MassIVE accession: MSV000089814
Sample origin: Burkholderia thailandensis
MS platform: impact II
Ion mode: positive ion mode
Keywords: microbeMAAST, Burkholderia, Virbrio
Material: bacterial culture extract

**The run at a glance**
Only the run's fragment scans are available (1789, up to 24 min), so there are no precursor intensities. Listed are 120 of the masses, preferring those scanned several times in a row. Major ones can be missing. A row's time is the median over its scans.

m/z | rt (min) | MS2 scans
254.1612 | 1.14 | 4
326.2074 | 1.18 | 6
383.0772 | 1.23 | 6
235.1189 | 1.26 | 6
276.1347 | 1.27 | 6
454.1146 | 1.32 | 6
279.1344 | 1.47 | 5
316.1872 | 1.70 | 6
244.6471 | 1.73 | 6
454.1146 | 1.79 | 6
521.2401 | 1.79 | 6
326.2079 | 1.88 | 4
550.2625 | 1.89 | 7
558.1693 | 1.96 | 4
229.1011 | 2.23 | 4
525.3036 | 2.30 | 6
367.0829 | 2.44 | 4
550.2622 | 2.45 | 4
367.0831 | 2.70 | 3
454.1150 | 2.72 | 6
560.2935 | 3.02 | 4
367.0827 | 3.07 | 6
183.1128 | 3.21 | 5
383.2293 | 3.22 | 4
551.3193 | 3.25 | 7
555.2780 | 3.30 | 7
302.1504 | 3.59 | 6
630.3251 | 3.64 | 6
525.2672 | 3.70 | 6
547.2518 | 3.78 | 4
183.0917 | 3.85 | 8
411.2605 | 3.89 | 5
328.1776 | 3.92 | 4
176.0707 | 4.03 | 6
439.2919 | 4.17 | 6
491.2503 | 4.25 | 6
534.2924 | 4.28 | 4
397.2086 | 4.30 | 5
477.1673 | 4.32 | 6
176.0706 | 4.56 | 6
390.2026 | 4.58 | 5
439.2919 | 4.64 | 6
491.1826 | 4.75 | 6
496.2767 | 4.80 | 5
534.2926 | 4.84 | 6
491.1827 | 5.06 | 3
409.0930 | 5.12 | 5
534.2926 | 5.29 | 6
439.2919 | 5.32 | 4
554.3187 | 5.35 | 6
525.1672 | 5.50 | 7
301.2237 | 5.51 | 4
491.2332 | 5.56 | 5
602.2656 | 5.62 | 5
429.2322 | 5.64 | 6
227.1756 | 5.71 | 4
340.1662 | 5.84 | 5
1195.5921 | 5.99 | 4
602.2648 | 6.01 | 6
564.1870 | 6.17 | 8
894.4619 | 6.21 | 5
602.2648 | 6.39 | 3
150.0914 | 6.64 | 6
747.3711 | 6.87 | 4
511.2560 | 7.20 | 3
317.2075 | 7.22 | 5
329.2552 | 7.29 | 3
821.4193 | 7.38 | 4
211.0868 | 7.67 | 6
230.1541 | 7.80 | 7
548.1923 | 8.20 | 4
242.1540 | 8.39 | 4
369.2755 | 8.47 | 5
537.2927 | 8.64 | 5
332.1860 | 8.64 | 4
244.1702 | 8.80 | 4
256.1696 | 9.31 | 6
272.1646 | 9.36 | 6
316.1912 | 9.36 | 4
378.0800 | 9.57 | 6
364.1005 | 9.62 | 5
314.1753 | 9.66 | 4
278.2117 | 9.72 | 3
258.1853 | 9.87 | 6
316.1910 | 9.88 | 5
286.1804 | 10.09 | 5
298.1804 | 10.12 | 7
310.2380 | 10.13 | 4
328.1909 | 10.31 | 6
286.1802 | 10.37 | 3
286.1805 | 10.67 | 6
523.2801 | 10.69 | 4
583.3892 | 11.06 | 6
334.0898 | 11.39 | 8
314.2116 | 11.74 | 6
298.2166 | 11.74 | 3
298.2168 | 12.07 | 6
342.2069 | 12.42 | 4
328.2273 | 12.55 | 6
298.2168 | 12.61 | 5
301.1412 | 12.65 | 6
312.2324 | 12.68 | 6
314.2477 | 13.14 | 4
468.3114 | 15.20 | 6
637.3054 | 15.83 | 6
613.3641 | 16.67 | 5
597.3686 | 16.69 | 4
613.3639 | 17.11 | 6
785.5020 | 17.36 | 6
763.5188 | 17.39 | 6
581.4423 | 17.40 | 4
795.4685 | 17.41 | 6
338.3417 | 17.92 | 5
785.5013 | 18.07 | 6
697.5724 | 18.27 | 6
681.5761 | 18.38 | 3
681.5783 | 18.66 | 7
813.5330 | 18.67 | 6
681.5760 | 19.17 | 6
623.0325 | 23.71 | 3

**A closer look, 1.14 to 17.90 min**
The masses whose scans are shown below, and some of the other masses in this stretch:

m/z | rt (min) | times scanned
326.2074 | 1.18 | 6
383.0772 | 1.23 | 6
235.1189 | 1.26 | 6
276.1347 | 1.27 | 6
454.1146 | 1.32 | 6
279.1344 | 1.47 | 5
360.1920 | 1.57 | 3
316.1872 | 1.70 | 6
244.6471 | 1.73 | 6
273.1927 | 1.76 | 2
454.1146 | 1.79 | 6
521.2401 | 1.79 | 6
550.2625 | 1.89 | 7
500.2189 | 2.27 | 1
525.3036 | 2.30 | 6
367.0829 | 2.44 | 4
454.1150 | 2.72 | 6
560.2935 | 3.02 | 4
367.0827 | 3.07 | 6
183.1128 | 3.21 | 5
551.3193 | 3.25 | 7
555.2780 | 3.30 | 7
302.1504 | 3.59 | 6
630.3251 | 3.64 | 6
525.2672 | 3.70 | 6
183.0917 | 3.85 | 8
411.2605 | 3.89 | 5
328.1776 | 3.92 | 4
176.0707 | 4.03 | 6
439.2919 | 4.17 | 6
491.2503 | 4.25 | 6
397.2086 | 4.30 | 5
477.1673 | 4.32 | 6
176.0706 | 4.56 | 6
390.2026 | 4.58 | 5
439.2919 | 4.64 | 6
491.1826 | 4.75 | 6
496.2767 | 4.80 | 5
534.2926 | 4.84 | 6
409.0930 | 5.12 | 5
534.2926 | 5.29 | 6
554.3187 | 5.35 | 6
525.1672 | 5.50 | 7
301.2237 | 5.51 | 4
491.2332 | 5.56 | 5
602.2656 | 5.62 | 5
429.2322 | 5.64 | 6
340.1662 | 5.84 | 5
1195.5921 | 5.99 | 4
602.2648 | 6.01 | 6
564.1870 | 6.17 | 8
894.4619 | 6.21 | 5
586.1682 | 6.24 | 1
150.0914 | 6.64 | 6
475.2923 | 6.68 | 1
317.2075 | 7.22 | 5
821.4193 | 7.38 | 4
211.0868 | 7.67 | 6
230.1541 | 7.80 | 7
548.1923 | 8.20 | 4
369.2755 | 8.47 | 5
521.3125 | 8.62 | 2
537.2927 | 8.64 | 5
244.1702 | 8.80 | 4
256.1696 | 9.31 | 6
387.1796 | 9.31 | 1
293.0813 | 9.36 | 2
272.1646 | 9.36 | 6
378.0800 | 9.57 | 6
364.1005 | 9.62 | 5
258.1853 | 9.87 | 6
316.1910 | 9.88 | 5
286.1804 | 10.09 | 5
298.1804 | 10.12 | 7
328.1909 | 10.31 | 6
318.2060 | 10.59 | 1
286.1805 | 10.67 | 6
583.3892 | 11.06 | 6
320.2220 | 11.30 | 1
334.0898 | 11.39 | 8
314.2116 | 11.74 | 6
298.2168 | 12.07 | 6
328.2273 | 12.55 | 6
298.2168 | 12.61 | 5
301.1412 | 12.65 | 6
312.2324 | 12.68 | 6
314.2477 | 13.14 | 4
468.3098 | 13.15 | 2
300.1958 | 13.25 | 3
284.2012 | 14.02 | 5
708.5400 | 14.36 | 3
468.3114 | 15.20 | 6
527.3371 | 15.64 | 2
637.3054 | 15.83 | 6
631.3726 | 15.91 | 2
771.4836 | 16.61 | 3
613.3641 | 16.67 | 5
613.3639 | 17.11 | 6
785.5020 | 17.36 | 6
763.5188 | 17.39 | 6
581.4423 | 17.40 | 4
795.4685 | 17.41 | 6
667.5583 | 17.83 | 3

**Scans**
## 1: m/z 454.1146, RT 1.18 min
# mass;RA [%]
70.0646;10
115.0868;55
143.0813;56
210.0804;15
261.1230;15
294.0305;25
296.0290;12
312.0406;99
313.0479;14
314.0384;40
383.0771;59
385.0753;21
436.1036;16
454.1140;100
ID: Assigned ions: 383.0771 C14H21Cl2N2O6+, 312.0406 C11H16Cl2NO5+, 143.0813 C6H11N2O2+, 115.0868 C5H11N2O+. C17H26Cl2N3O7+; most likely C17H25Cl2N3O7 as [M+H]+. No structure assigned.
Candidates for C17H25Cl2N3O7 [M+H]+, with the chance of each: 0.09 CC(N)C(=O)NC(C)C(=O)NC1C2C(=C(O)OC1(C)C(Cl)Cl)C(=O)CC(O)C2O (in silico) | 0.08 CC(N)C(=O)CC(NC1C2C(C(=O)CC(O)C2O)C(=O)OC1(C)C(Cl)Cl)C(N)=O | 0.83 none of these

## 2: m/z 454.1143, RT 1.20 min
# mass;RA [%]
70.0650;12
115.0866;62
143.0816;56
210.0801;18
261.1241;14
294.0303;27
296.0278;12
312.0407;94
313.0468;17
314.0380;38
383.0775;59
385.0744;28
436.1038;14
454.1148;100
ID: Fragments: 383.0775 C14H21Cl2N2O6+, 312.0407 C11H16Cl2NO5+, 115.0866 C5H11N2O+. C17H26Cl2N3O7+; most likely C17H25Cl2N3O7 as [M+H]+. No structure assigned.
Candidates for C17H25Cl2N3O7 [M+H]+, with the chance of each: 0.09 CC(N)C(=O)NC(C)C(=O)NC1C2C(=C(O)OC1(C)C(Cl)Cl)C(=O)CC(O)C2O (in silico) | 0.08 CC(N)C(=O)CC(NC1C2C(C(=O)CC(O)C2O)C(=O)OC1(C)C(Cl)Cl)C(N)=O | 0.83 none of these

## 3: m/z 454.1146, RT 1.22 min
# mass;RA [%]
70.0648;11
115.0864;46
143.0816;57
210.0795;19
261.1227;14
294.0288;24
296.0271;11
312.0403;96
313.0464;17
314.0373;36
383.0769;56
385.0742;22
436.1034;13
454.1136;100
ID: Assigned product ions: 383.0769 C14H21Cl2N2O6+, 312.0403 C11H16Cl2NO5+, 143.0816 C6H11N2O2+, 115.0864 C5H11N2O+. C17H26Cl2N3O7+; most likely C17H25Cl2N3O7 as [M+H]+. No structure assigned.
Candidates for C17H25Cl2N3O7 [M+H]+, with the chance of each: 0.09 CC(N)C(=O)NC(C)C(=O)NC1C2C(=C(O)OC1(C)C(Cl)Cl)C(=O)CC(O)C2O (in silico) | 0.08 CC(N)C(=O)CC(NC1C2C(C(=O)CC(O)C2O)C(=O)OC1(C)C(Cl)Cl)C(N)=O | 0.83 none of these

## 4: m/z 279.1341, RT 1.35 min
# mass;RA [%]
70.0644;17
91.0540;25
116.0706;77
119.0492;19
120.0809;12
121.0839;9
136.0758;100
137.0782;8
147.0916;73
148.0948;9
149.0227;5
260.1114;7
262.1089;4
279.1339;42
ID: Formula C14H18N2O4, ion [M+H]+. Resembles tyrosyl-proline (NC(Cc1ccc(O)cc1)C(=O)N1CCCC1C(=O)O) but not peak for peak; possibly an isomer. Compound class: Organic acids and derivatives / Carboxylic acids and derivatives.

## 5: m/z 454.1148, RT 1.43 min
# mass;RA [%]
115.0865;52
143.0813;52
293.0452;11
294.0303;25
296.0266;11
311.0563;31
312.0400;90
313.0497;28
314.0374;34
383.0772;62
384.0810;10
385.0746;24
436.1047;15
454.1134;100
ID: C17H26Cl2N3O7+; most likely C17H25Cl2N3O7 as [M+H]+. No structure assigned.
Candidates for C17H25Cl2N3O7 [M+H]+, with the chance of each: 0.11 CC(N)C(=O)CC(NC1C2C(C(=O)CC(O)C2O)C(=O)OC1(C)C(Cl)Cl)C(N)=O | 0.10 CC(N)C(=O)NC(C)C(=O)NC1C2C(=C(O)OC1(C)C(Cl)Cl)C(=O)CC(O)C2O (in silico) | 0.79 none of these

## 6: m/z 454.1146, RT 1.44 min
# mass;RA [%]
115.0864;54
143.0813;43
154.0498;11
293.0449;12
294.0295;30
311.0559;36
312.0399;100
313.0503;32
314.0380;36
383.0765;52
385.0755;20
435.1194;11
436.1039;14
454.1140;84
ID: Assigned product ions: 383.0765 C14H21Cl2N2O6+, 312.0399 C11H16Cl2NO5+, 115.0864 C5H11N2O+. C17H26Cl2N3O7+; most likely C17H25Cl2N3O7 as [M+H]+. No structure assigned.
Candidates for C17H25Cl2N3O7 [M+H]+, with the chance of each: 0.11 CC(N)C(=O)CC(NC1C2C(C(=O)CC(O)C2O)C(=O)OC1(C)C(Cl)Cl)C(N)=O | 0.10 CC(N)C(=O)NC(C)C(=O)NC1C2C(=C(O)OC1(C)C(Cl)Cl)C(=O)CC(O)C2O (in silico) | 0.79 none of these

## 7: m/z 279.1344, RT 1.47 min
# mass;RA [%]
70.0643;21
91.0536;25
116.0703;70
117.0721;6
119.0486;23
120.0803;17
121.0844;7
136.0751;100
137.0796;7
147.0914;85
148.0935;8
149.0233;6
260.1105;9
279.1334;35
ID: Formula C14H18N2O4, ion [M+H]+. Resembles tyrosyl-proline (C(=O)(C(N)Cc1ccc(O)cc1)N1CCCC1C(=O)O) but not peak for peak; possibly an isomer. Belongs to Organic acids and derivatives > Carboxylic acids and derivatives.

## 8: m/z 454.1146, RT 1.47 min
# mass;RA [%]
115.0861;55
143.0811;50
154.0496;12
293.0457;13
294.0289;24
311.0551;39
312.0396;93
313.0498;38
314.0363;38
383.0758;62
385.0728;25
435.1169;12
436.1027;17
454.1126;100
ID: Fragments: 383.0758 C14H21Cl2N2O6+, 312.0396 C11H16Cl2NO5+, 115.0861 C5H11N2O+. C17H26Cl2N3O7+; most likely C17H25Cl2N3O7 as [M+H]+. No structure assigned.
Candidates for C17H25Cl2N3O7 [M+H]+, with the chance of each: 0.11 CC(N)C(=O)CC(NC1C2C(C(=O)CC(O)C2O)C(=O)OC1(C)C(Cl)Cl)C(N)=O | 0.10 CC(N)C(=O)NC(C)C(=O)NC1C2C(=C(O)OC1(C)C(Cl)Cl)C(=O)CC(O)C2O (in silico) | 0.79 none of these

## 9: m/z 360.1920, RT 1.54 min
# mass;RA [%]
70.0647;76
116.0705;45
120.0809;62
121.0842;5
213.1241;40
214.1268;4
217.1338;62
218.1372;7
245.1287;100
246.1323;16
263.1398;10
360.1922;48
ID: Fragment formulas: 245.1287 C14H17N2O2+, 217.1338 C13H17N2O+, 213.1241 C10H17N2O3+, 120.0809 C8H10N+, 116.0705 C5H10NO2+, 70.0647 C4H8N+. Ion formula C19H26N3O4+; adduct and structure open. Class: Polypeptides. Possibly formed in the source.

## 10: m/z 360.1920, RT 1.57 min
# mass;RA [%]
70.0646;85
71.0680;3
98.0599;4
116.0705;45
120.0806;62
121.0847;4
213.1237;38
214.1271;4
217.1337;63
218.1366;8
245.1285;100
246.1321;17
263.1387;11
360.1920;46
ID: Fragments: 245.1285 C14H17N2O2+, 70.0646 C4H8N+. Ion formula C19H26N3O4+; adduct and structure open. Class: Polypeptides. Possibly formed in the source.

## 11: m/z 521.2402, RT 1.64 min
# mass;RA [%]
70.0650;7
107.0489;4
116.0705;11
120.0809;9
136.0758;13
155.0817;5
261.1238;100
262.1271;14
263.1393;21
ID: Fragments: 263.1393 C14H19N2O3+, 261.1238 C14H17N2O3+, 136.0758 C8H10NO+. Ion formula C28H33N4O6+; adduct and structure open. Class: Carboxylic acids and derivatives.

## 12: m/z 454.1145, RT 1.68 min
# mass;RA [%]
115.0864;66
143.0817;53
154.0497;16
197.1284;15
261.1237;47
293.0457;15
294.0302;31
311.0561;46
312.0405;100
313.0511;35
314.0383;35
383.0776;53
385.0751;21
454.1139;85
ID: C17H26Cl2N3O7+; most likely C17H25Cl2N3O7 as [M+H]+. No structure assigned.
Candidates for C17H25Cl2N3O7 [M+H]+, with the chance of each: 0.11 CC(N)C(=O)CC(NC1C2C(C(=O)CC(O)C2O)C(=O)OC1(C)C(Cl)Cl)C(N)=O | 0.10 CC(N)C(=O)NC(C)C(=O)NC1C2C(=C(O)OC1(C)C(Cl)Cl)C(=O)CC(O)C2O (in silico) | 0.79 none of these

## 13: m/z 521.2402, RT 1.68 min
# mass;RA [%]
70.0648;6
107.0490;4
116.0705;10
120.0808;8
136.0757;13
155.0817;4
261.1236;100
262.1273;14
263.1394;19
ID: Ion formula C28H33N4O6+; adduct and structure open. Class: Carboxylic acids and derivatives.

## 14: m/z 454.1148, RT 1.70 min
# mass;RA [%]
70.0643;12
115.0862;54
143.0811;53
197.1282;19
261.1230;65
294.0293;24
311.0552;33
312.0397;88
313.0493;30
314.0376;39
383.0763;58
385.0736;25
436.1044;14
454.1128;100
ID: C17H26Cl2N3O7+; most likely C17H25Cl2N3O7 as [M+H]+. No structure assigned.
Candidates for C17H25Cl2N3O7 [M+H]+, with the chance of each: 0.11 CC(N)C(=O)CC(NC1C2C(C(=O)CC(O)C2O)C(=O)OC1(C)C(Cl)Cl)C(N)=O | 0.10 CC(N)C(=O)NC(C)C(=O)NC1C2C(=C(O)OC1(C)C(Cl)Cl)C(=O)CC(O)C2O (in silico) | 0.79 none of these

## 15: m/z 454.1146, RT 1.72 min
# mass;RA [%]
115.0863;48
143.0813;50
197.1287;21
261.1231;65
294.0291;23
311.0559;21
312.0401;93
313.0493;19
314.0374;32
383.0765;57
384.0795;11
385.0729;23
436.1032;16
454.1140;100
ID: Assigned ions: 312.0401 C11H16Cl2NO5+, 261.1231 C14H17N2O3+. C17H26Cl2N3O7+; most likely C17H25Cl2N3O7 as [M+H]+. No structure assigned.

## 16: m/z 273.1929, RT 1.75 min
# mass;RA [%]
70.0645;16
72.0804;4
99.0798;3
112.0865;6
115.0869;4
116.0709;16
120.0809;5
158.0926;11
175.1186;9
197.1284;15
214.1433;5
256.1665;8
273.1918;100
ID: C12H25N4O3+; most likely C12H24N4O3 as [M+H]+. No structure assigned. Class: Carboxylic acids and derivatives.

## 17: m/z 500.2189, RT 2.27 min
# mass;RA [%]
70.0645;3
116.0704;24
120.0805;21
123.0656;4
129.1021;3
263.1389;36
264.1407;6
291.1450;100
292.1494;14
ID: Low-mass fragments fit 120.0805 C8H10N+, 116.0704 C5H10NO2+.

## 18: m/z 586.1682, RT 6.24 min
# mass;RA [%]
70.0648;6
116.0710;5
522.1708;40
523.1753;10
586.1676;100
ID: Ion formula probably C23H37N3NaO7S3+.
Candidates for C23H37N3O7S3 [M+Na]+, with the chance of each: 0.35 Spiruchostatin C, CCC(C)C1NC(=O)C2CSSCCC=CC(CC(=O)NC(CC[S+](C)[O-])C(=O)N2)OC(=O)CC1O | 0.65 none of these

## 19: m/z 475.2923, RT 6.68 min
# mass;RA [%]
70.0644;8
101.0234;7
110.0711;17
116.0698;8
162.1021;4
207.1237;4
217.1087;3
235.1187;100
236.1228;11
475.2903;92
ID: Low-mass fragments fit 110.0711 C5H8N3+, 101.0234 C4H5O3+.

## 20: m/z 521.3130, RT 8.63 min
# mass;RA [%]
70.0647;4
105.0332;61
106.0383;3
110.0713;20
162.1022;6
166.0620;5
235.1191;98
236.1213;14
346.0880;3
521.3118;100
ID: Low-mass fragments fit 162.1022 C9H12N3+, 110.0713 C5H8N3+.

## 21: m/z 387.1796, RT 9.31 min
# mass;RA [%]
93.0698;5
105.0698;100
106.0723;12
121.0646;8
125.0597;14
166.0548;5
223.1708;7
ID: Tentatively Cc1ccc(C2OC3COC(c4ccc(C)cc4)OC3C(C(O)CO)O2)cc1 (C22H26O6, [M+H]+).
Candidates for C22H26O6 [M+H]+, with the chance of each: 0.50 Cc1ccc(C2OC3COC(c4ccc(C)cc4)OC3C(C(O)CO)O2)cc1 | 0.05 Cc1ccc(C2OCC(C3OC(c4ccc(C)cc4)OC3C(O)CO)O2)cc1 | 0.04 Cc1ccc(C2OCC(C(O)C(O)C3COC(c4ccc(C)cc4)O3)O2)cc1 | 0.41 none of these

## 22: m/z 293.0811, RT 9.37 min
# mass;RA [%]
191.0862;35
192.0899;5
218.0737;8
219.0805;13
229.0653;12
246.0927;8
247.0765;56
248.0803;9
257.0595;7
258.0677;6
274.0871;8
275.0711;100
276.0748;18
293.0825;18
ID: Neutral losses: H2O to 275.0711, CH2O2 to 247.0765, CH2O2 + H2O to 229.0653, C2H2O3 to 219.0805.

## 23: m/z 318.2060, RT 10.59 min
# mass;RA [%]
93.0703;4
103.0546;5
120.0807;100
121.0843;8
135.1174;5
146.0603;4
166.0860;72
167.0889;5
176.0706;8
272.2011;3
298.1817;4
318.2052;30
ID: Ion formula C19H28NO3+; adduct and structure open. Class: Carboxylic acids and derivatives.

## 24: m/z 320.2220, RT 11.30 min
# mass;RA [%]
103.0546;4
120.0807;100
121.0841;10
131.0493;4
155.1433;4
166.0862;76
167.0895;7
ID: Fragments: 166.0862 C9H12NO2+, 120.0807 C8H10N+. Putatively Phe-C10:0 (C19H29NO3, [M+H]+): CCCCCCCCCC(=O)NC(Cc1ccccc1)C(=O)O

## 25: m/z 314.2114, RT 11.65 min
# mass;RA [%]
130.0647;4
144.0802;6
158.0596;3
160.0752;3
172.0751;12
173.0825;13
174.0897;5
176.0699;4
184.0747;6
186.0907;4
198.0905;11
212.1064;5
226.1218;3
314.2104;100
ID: Low-mass fragments fit 172.0751 C11H10NO+, 144.0802 C10H10N+, 130.0647 C9H8N+.

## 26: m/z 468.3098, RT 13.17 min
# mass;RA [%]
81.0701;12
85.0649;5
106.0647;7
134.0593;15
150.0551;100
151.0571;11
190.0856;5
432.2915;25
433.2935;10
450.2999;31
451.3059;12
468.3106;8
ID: C29H42NO4+; most likely C29H41NO4 as [M+H]+. No structure assigned. Class: Prenol lipids.
Candidates for C29H41NO4 [M+H]+, with the chance of each: 0.48 Xanthomonic acid, CC(=CCCC(C)=CCc1cc(C(=O)O)ccc1N)CCC=C(C)CCC=C(C)CCC(=O)O | 0.52 none of these

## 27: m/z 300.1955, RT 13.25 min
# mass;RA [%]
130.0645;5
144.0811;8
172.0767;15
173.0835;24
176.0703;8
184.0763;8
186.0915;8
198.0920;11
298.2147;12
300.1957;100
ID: Low-mass fragments fit 144.0811 C10H10N+, 130.0645 C9H8N+.

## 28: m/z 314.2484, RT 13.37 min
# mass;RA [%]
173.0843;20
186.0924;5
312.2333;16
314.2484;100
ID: Ion formula probably C21H32NO+. A better scan would help confirm this.

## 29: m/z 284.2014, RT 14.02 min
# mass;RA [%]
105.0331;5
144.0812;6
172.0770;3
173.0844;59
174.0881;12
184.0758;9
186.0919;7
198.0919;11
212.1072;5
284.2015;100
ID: C19H26NO+; most likely C19H25NO as [M+H]+. No structure assigned.

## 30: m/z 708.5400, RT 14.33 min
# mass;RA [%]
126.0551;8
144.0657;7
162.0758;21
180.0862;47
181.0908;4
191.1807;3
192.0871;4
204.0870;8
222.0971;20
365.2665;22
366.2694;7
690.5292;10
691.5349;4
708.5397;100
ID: Neutral losses: H2O to 690.5292. Tentatively Bacteriohopanetetrol carbapseudopentose ether, CC(CCC(O)C(O)C(O)COC1C(N)C(O)C(O)C1(O)CO)C1CCC2(C)C1CCC1(C)C2CCC2C3(C)CCCC(C)(C)C3CCC21C (C41H73NO8, [M+H]+). Class: Prenol lipids.
Candidates for C41H73NO8 [M+H]+, with the chance of each: 0.60 Bacteriohopanetetrol carbapseudopentose ether, CC(CCC(O)C(O)C(O)COC1C(N)C(O)C(O)C1(O)CO)C1CCC2(C)C1CCC1(C)C2CCC2C3(C)CCCC(C)(C)C3CCC21C | 0.40 none of these

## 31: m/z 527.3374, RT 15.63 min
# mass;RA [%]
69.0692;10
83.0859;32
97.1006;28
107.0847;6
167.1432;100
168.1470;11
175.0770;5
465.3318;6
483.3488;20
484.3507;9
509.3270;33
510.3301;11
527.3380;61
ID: Neutral losses: H2O to 509.3270. C32H47O6+; most likely C32H46O6 as [M+H]+. No structure assigned.

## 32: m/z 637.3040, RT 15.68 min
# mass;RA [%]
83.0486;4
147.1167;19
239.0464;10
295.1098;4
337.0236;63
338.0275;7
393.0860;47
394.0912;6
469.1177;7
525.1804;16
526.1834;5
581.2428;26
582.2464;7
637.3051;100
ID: Ion formula probably C33H51O8P2+.
Candidates for C33H50O8P2 [M+H]+, with the chance of each: 0.47 CC(C)(C)c1ccc(OP2(=O)OCC3(CO2)COP(=O)(Oc2ccc(C(C)(C)C)cc2C(C)(C)C)OC3)c(C(C)(C)C)c1 | 0.53 none of these

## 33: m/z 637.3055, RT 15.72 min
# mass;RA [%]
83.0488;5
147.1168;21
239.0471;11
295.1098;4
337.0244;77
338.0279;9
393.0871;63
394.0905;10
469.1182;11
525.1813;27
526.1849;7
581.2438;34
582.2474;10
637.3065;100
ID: Ion formula probably C33H51O8P2+.
Candidates for C33H50O8P2 [M+H]+, with the chance of each: 0.47 CC(C)(C)c1ccc(OP2(=O)OCC3(CO2)COP(=O)(Oc2ccc(C(C)(C)C)cc2C(C)(C)C)OC3)c(C(C)(C)C)c1 | 0.53 none of these

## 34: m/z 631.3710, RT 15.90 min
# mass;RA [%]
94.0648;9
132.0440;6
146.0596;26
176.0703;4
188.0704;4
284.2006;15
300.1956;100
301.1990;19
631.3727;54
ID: Low-mass fragments fit 94.0648 C6H8N+. Ranked ion formulas (unconfirmed): C33H51N4O8+ 0.08.

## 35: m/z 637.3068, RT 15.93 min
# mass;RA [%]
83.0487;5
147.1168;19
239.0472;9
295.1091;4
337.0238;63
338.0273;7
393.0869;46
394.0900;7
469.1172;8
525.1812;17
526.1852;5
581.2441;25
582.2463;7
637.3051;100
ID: Neutral losses: C4H8 to 581.2441. Peaks explained: 393.0869 C15H23O8P2+, 337.0238 C11H15O8P2+. Ion formula probably C33H51O8P2+.
Candidates for C33H50O8P2 [M+H]+, with the chance of each: 0.47 CC(C)(C)c1ccc(OP2(=O)OCC3(CO2)COP(=O)(Oc2ccc(C(C)(C)C)cc2C(C)(C)C)OC3)c(C(C)(C)C)c1 | 0.53 none of these

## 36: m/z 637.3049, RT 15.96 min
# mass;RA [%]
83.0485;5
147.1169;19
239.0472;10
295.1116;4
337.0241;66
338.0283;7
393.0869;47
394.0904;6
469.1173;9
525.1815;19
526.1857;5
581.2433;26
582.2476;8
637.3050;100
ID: Assigned ions: 581.2433 C29H43O8P2+, 469.1173 C21H27O8P2+, 393.0869 C15H23O8P2+, 337.0241 C11H15O8P2+, 239.0472 C11H12O4P+, 147.1169 C11H15+. Ion formula probably C33H51O8P2+.
Candidates for C33H50O8P2 [M+H]+, with the chance of each: 0.47 CC(C)(C)c1ccc(OP2(=O)OCC3(CO2)COP(=O)(Oc2ccc(C(C)(C)C)cc2C(C)(C)C)OC3)c(C(C)(C)C)c1 | 0.53 none of these

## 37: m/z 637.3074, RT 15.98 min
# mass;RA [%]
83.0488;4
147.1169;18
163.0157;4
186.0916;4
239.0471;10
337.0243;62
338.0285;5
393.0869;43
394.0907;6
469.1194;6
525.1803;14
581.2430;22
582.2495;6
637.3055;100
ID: Neutral losses: C4H8 to 581.2430. Ion formula probably C33H51O8P2+.
Candidates for C33H50O8P2 [M+H]+, with the chance of each: 0.47 CC(C)(C)c1ccc(OP2(=O)OCC3(CO2)COP(=O)(Oc2ccc(C(C)(C)C)cc2C(C)(C)C)OC3)c(C(C)(C)C)c1 | 0.53 none of these

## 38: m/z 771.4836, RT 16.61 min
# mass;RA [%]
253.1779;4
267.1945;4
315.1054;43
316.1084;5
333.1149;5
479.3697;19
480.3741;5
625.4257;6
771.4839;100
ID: Neutral losses: C6H10O4 to 625.4257. Fragments: 479.3697 C27H52NaO5+, 315.1054 C12H20NaO8+. C39H72NaO13+; most likely C39H72O13 as [M+Na]+. No structure assigned.
Candidates for C39H72O13 [M+Na]+, with the chance of each: 0.13 CCCCCCCCCCCC(CC(=O)OC(CCCCCCCCCC)CC(=O)O)OC1OC(C)C(O)C(O)C1OC1OC(C)C(O)C(O)C1O (in silico) | 0.04 CCCCCCCCCCCC(CC(=O)O)OC(=O)CC(CCCCCCCCCC)OC1OC(C)C(O)C(O)C1OC1OC(C)C(O)C(O)C1O (in silico) | 0.83 none of these

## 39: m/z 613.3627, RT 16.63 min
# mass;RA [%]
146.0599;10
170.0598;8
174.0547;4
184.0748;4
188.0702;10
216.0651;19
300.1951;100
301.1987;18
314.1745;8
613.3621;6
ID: Ranked ion formulas (unconfirmed): C30H53N4O7S+ 0.40.

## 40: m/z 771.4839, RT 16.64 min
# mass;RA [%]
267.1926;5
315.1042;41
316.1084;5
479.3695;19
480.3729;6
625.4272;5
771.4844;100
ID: Fragments: 479.3695 C27H52NaO5+, 315.1042 C12H20NaO8+. C39H72NaO13+; most likely C39H72O13 as [M+Na]+. No structure assigned.
Candidates for C39H72O13 [M+Na]+, with the chance of each: 0.13 CCCCCCCCCCCC(CC(=O)OC(CCCCCCCCCC)CC(=O)O)OC1OC(C)C(O)C(O)C1OC1OC(C)C(O)C(O)C1O (in silico) | 0.04 CCCCCCCCCCCC(CC(=O)O)OC(=O)CC(CCCCCCCCCC)OC1OC(C)C(O)C(O)C1OC1OC(C)C(O)C(O)C1O (in silico) | 0.83 none of these

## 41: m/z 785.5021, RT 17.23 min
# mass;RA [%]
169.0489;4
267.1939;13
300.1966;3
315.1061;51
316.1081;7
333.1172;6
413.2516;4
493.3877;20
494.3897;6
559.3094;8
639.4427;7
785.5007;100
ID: Neutral losses: C6H10O4 to 639.4427. [M+Na]+ of C40H74O13; probably CCCCCCCCCCCC(CC(=O)O)OC(=O)CC(CCCCCCCCCCC)OC1OC(C)C(O)C(O)C1OC1OC(C)C(O)C(O)C1O or a near isomer. Class: Fatty Acyls.

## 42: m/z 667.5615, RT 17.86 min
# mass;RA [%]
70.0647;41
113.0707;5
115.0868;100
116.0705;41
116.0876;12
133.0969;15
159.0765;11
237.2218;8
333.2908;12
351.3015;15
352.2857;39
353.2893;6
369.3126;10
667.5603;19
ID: Assigned ions: 116.0705 C5H10NO2+, 115.0868 C5H11N2O+. C39H75N2O6+; most likely C39H74N2O6 as [M+H]+. No structure assigned. Class: Carboxylic acids and derivatives.
Candidates for C39H74N2O6 [M+H]+, with the chance of each: 0.11 CCCCCCC=CCCCCCCCC(O)CC(=O)OC(CCCCCCCCCCCCC)CC(=O)NC(CCCN)C(=O)O (in silico) | 0.89 none of these

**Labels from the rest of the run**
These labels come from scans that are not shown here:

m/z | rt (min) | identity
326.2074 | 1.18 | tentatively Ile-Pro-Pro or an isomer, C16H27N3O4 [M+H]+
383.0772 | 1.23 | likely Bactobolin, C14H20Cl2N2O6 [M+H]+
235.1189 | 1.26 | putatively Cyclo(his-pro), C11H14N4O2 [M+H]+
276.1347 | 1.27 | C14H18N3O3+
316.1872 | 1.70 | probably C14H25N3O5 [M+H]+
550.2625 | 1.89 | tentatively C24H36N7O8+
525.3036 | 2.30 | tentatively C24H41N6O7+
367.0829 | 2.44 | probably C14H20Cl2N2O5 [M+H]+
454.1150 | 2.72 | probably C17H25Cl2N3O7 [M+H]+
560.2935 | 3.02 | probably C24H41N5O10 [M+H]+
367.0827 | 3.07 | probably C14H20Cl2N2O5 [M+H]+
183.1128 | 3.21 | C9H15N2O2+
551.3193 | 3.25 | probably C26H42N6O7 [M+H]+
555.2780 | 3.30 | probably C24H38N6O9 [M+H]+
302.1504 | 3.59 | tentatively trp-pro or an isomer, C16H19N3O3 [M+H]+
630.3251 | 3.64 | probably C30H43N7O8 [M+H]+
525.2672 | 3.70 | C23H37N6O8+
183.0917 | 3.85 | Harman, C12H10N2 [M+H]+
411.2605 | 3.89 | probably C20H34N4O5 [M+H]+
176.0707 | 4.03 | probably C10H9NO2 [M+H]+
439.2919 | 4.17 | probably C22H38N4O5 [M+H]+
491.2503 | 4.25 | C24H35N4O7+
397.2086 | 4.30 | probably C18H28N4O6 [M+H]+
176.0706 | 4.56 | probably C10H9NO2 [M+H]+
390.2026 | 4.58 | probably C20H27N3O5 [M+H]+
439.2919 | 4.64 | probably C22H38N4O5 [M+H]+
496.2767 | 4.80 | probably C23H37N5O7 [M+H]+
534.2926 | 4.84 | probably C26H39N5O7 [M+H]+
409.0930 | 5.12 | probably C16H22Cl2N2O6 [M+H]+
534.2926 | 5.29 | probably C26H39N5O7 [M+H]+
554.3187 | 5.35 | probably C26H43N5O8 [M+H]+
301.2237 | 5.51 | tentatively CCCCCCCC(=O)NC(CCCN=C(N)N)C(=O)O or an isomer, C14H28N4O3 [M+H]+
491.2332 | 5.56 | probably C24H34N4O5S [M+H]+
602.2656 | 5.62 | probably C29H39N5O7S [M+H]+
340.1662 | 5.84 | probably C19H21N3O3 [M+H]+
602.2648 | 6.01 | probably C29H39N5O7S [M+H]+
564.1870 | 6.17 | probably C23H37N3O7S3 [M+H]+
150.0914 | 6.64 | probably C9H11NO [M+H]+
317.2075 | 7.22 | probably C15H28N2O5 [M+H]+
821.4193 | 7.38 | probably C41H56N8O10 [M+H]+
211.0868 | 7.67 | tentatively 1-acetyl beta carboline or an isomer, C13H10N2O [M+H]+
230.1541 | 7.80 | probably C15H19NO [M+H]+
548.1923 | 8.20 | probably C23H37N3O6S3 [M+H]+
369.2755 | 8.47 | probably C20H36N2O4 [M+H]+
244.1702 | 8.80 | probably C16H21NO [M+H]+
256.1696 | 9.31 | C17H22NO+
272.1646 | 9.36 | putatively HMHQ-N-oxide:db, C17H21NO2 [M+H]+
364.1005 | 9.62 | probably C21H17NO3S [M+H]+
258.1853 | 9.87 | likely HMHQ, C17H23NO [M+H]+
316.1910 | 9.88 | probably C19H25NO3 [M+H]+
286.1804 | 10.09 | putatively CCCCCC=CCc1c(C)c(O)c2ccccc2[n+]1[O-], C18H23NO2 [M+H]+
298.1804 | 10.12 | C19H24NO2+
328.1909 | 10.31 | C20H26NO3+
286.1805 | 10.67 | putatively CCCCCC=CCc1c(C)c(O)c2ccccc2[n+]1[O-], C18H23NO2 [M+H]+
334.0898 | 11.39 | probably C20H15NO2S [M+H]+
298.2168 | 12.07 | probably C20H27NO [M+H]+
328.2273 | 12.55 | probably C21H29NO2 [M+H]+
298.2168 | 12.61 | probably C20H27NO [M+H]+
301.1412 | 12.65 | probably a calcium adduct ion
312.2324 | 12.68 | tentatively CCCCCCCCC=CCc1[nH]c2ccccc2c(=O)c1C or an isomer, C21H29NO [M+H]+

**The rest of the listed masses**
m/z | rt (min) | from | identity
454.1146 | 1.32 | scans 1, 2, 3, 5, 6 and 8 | probably C17H25Cl2N3O7 [M+H]+
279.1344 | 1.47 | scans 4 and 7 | tentatively tyrosyl-proline or an isomer, C14H18N2O4 [M+H]+
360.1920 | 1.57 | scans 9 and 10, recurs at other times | C19H26N3O4+ (perhaps background, or a peak's tail)
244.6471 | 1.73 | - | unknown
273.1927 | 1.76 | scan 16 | probably C12H24N4O3 [M+H]+
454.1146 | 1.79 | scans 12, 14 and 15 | probably C17H25Cl2N3O7 [M+H]+
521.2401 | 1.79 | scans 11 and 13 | C28H33N4O6+
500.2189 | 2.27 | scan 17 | unknown
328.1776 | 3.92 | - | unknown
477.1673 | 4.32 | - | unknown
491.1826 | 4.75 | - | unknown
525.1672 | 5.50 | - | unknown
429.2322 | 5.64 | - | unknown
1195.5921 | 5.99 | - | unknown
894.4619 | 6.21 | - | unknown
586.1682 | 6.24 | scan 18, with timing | probably [M+Na]+ of the molecule that gives 564.1870 (C23H37N3O7S3)
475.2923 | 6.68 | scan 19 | unknown
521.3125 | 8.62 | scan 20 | unknown
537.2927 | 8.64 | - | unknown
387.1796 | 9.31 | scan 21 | tentatively Cc1ccc(C2OC3COC(c4ccc(C)cc4)OC3C(C(O)CO)O2)cc1, C22H26O6 [M+H]+
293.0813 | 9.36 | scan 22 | unknown
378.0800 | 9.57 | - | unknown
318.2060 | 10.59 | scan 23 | C19H28NO3+
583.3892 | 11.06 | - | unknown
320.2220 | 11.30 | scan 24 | putatively Phe-C10:0, C19H29NO3 [M+H]+
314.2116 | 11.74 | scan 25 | unknown
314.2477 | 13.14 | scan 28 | tentatively C21H32NO+
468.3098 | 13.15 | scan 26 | probably C29H41NO4 [M+H]+
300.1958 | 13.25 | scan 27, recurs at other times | unknown (perhaps background, or a peak's tail)
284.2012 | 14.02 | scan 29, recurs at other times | probably C19H25NO [M+H]+ (perhaps background, or a peak's tail)
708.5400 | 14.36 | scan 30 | tentatively Bacteriohopanetetrol carbapseudopentose ether, C41H73NO8 [M+H]+
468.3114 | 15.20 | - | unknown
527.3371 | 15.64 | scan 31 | probably C32H46O6 [M+H]+
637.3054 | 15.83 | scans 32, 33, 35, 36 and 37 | tentatively C33H51O8P2+
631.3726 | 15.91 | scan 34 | unknown
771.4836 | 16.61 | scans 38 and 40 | probably C39H72O13 [M+Na]+
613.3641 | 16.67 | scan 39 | unknown
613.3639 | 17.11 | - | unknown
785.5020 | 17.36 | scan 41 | likely CCCCCCCCCCCC(CC(=O)O)OC(=O)CC(CCCCCCCCCCC)OC1OC(C)C(O)C(O)C1OC1OC(C)C(O)C(O)C1O or an isomer, C40H74O13 [M+Na]+
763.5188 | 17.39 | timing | probably [M+H]+ of the molecule that gives 785.5020 (C40H74O13)
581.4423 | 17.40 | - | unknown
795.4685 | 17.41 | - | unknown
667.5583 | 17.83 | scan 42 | probably C39H74N2O6 [M+H]+

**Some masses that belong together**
- At 6.17 min, 2 masses probably come from one molecule, C23H37N3O7S3: 564.1870 [M+H]+ and 586.1682 [M+Na]+.
- At 17.36 min, 2 masses probably come from one molecule, likely CCCCCCCCCCCC(CC(=O)O)OC(=O)CC(CCCCCCCCCCC)OC1OC(C)C(O)C(O)C1OC1OC(C)C(O)C(O)C1O or an isomer (C40H74O13): 785.5020 [M+Na]+ and 763.5188 [M+H]+.